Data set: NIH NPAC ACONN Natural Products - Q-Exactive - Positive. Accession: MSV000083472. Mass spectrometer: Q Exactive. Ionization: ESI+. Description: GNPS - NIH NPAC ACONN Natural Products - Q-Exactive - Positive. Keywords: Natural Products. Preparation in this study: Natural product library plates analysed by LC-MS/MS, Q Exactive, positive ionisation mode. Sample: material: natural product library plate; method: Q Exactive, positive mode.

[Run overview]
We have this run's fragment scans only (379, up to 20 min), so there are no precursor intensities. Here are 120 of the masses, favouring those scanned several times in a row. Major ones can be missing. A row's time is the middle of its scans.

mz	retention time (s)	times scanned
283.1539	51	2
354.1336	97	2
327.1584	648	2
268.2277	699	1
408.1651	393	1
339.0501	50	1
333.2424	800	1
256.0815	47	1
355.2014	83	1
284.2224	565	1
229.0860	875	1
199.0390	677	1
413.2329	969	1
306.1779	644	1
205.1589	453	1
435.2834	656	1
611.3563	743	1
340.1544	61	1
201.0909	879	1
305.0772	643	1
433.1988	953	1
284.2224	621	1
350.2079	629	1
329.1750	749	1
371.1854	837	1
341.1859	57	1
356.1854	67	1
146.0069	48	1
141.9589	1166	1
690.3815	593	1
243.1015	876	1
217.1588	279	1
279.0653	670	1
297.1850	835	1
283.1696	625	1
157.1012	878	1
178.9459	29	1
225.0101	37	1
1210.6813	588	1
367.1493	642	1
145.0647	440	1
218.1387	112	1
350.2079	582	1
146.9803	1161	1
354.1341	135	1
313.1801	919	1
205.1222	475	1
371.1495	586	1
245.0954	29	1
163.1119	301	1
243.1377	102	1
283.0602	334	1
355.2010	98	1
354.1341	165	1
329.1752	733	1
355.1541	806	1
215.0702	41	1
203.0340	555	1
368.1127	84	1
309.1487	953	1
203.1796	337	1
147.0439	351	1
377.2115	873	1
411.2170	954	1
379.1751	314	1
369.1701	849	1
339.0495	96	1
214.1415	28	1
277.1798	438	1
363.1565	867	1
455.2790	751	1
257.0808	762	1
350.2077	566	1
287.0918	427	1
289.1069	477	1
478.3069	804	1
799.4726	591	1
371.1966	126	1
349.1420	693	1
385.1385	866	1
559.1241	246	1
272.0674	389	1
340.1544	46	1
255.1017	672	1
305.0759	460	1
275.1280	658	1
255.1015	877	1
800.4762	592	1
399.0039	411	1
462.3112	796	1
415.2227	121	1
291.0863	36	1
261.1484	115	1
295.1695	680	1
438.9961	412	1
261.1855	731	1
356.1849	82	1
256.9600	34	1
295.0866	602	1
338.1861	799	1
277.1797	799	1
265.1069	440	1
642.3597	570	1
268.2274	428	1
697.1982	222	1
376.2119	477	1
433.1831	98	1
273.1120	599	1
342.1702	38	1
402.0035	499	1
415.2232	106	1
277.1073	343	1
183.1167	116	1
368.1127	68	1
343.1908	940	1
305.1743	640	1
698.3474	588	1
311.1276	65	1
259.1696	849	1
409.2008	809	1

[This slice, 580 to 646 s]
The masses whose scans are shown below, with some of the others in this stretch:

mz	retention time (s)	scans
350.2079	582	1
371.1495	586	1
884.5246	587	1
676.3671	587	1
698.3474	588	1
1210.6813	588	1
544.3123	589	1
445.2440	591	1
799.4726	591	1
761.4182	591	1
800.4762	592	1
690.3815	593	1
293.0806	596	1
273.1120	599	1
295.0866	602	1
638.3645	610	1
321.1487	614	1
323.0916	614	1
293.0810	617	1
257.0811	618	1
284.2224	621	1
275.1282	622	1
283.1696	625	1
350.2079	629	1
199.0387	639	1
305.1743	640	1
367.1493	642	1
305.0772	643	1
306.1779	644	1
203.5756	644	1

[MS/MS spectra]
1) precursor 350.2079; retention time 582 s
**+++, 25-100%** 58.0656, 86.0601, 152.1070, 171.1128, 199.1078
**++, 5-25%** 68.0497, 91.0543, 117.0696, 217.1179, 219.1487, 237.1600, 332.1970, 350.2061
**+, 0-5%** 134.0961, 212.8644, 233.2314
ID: Ion C18H28N3O4+, likely [M+H]+ of C18H27N3O4; structure open. Confidence 1.00.

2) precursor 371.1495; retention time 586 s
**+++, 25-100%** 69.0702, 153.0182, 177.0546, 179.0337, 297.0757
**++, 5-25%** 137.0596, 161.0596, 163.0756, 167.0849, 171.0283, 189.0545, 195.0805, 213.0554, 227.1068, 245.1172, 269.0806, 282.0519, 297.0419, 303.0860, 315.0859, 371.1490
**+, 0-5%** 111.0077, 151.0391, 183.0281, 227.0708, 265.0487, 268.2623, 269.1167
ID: Fragments: 297.0757 C17H13O5+, 179.0337 C9H7O4+. Formula C21H22O6, ion [M+H]+. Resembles 5,7-dihydroxy-2-[4-hydroxy-3-methoxy-5-(3-methylbut-2-enyl)phenyl]-2,3-dihydrochromen-4-one (COc1cc(C2CC(=O)c3c(O)cc(O)cc3O2)cc(CC=C(C)C)c1O) but not peak for peak; possibly an isomer.

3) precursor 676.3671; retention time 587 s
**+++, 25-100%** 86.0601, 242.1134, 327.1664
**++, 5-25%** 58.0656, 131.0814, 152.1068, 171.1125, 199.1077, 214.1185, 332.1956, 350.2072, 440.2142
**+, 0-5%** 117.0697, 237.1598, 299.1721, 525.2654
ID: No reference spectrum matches. No formula scored well. Low-mass fragments fit 152.1068 C9H14NO+, 131.0814 C5H11N2O2+, 86.0601 C4H8NO+, 58.0656 C3H8N+.

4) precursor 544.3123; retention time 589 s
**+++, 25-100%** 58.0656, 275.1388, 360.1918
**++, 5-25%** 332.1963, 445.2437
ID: Ion formula probably C28H42N5O6+. Confidence 0.64.

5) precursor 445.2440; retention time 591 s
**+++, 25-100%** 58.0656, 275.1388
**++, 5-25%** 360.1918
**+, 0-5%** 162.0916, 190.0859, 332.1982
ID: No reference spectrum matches. Formula candidates: C23H33N4O5+, score 0.14. Low-mass fragments fit 58.0656 C3H8N+.

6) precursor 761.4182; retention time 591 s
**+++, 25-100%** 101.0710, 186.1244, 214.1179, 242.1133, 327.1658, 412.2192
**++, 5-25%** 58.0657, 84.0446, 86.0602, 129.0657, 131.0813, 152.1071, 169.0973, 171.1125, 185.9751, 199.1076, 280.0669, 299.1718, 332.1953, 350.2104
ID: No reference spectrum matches. No formula scored well. Low-mass fragments fit 171.1125 C8H15N2O2+, 169.0973 C8H13N2O2+, 101.0710 C4H9N2O+, 84.0446 C4H6NO+, 58.0657 C3H8N+.

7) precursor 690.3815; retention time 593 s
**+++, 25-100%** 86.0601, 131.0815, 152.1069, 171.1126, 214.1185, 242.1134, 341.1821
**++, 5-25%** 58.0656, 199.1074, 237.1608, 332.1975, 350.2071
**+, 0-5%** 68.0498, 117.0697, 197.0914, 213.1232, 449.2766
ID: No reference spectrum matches. No formula scored well. Low-mass fragments fit 171.1126 C8H15N2O2+, 152.1069 C9H14NO+, 131.0815 C5H11N2O2+, 86.0601 C4H8NO+, 58.0656 C3H8N+.

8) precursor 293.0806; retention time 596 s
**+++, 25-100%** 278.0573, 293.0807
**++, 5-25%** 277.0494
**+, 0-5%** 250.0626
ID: Tentatively karanjin, COc1c(-c2ccccc2)oc2c(ccc3occc32)c1=O (C18H12O4, [M+H]+). Confidence 0.53.
Candidates for C18H12O4 [M+H]+, with the chance of each: 0.53 karanjin, COc1c(-c2ccccc2)oc2c(ccc3occc32)c1=O; 0.13 7-methoxy-8-phenylfuro[3,2-h]chromen-6-one, COc1c(-c2ccccc2)oc2c(ccc3ccoc32)c1=O; 0.09 Ponganone XI, COc1c(-c2ccccc2)oc2cc3occc3cc2c1=O; 0.04 CCc1c(C2=C=CC=C2)oc2c(cc(O)c3occc32)c1=O (in silico); 0.21 not listed

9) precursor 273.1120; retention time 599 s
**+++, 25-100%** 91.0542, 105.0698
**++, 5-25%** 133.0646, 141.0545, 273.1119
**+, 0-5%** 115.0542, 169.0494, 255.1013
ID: Assigned product ions: 141.0545 C7H9O3+, 105.0698 C8H9+, 91.0542 C7H7+. Ion C16H17O4+, likely [M+H]+ of C16H16O4; structure open. Confidence 1.00.

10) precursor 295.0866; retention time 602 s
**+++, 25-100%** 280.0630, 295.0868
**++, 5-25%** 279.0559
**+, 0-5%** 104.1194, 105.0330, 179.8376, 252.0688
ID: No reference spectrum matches. Formula candidates: C20H11N2O+, score 0.50. Top candidate: [M+H]+ of C20H10N2O.

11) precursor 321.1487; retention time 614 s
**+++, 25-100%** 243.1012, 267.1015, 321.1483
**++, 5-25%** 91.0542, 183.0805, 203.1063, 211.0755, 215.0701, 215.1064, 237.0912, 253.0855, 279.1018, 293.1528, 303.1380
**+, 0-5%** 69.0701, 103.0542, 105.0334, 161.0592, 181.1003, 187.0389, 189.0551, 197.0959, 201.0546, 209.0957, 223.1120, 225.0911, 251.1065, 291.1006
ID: The ion is C21H21O3+. Confidence 0.99.

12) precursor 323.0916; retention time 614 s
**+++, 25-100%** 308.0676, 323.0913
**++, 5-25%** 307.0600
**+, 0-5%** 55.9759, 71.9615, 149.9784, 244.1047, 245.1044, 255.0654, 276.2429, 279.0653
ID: Assigned ions: 307.0600 C18H11O5+, 279.0653 C17H11O4+, 255.0654 C15H11O4+. Ion formula probably C19H15O5+. Confidence 0.78.

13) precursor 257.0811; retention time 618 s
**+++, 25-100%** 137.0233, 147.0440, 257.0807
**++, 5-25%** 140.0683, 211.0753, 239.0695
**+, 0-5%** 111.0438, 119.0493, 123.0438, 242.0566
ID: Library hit: isoliquiritigenin; C15H12O4; [M+H]+; O=C(C=Cc1ccc(O)cc1)c1ccc(O)cc1O. The spectrum does not separate it from Liquiritigenin (O=C1CC(c2ccc(O)cc2)Oc2cc(O)ccc21).

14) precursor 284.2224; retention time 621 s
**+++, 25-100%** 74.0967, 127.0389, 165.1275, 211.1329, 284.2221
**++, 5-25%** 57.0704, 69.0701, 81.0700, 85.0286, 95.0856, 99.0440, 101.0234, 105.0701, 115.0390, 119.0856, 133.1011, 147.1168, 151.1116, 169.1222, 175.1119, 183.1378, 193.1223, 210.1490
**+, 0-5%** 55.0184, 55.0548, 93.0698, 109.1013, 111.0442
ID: The ion is C16H30NO3+. Confidence 0.99.

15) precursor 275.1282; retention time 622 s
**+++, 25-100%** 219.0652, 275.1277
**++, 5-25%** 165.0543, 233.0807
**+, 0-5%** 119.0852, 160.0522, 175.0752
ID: The ion is C16H19O4+. Confidence 1.00.

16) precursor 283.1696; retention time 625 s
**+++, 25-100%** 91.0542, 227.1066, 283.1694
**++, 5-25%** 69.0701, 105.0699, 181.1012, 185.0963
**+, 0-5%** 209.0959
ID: The ion is C19H23O2+. Confidence 1.00.

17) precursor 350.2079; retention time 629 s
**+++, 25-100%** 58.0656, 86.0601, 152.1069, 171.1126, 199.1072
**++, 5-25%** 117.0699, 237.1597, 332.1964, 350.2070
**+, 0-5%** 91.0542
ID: Ion C18H28N3O4+, likely [M+H]+ of C18H27N3O4; structure open. Confidence 1.00.

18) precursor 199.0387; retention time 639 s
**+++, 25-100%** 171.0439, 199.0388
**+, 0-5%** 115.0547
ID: Ion formula probably C12H7O3+. May be an in-source fragment. Confidence 0.56.

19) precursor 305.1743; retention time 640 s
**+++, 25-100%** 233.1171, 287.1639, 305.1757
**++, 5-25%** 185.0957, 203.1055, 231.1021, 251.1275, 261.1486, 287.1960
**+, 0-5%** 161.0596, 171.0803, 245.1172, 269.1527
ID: Assigned ions: 287.1639 C18H23O3+, 233.1171 C14H17O3+, 231.1021 C14H15O3+. The ion is C18H25O4+. Confidence 1.00.

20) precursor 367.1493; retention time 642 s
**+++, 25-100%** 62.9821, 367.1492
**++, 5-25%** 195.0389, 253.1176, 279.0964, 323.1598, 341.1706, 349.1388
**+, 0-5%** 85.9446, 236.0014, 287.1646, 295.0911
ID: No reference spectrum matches. No formula scored well. Mass differences fit H2O to 349.1388, CO2 to 323.1598.

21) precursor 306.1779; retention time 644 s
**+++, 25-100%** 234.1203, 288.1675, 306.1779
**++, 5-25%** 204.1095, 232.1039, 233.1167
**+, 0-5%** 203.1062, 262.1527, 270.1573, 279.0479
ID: Ion formula probably C18H25O4+. What was isolated is the M+1 isotope of that ion.

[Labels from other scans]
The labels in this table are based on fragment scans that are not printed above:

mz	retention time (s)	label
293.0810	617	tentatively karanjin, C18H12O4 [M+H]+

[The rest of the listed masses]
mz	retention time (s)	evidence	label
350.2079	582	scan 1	probably C18H27N3O4 [M+H]+
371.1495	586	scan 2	tentatively 5,7-dihydroxy-2-[4-hydroxy-3-methoxy-5-(3-methylbut-2-enyl)phenyl]-2,3-dihydrochromen-4-one or an isomer, C21H22O6 [M+H]+
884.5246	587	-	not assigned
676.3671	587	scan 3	not assigned
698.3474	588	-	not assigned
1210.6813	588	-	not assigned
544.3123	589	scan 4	tentatively C28H42N5O6+
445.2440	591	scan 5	not assigned
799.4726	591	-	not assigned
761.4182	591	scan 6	not assigned
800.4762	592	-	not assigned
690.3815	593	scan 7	not assigned
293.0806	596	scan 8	tentatively karanjin, C18H12O4 [M+H]+
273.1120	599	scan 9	probably C16H16O4 [M+H]+
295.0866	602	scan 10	not assigned
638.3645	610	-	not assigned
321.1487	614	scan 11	C21H21O3+
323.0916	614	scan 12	tentatively C19H15O5+
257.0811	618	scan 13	putatively isoliquiritigenin or an isomer, C15H12O4 [M+H]+
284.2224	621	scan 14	C16H30NO3+
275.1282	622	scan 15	C16H19O4+
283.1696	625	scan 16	C19H23O2+
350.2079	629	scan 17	probably C18H27N3O4 [M+H]+
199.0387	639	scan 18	tentatively C12H7O3+
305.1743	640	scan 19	C18H25O4+
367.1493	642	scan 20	not assigned
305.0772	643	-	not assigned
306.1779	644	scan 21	perhaps an isotope peak of C18H25O4+
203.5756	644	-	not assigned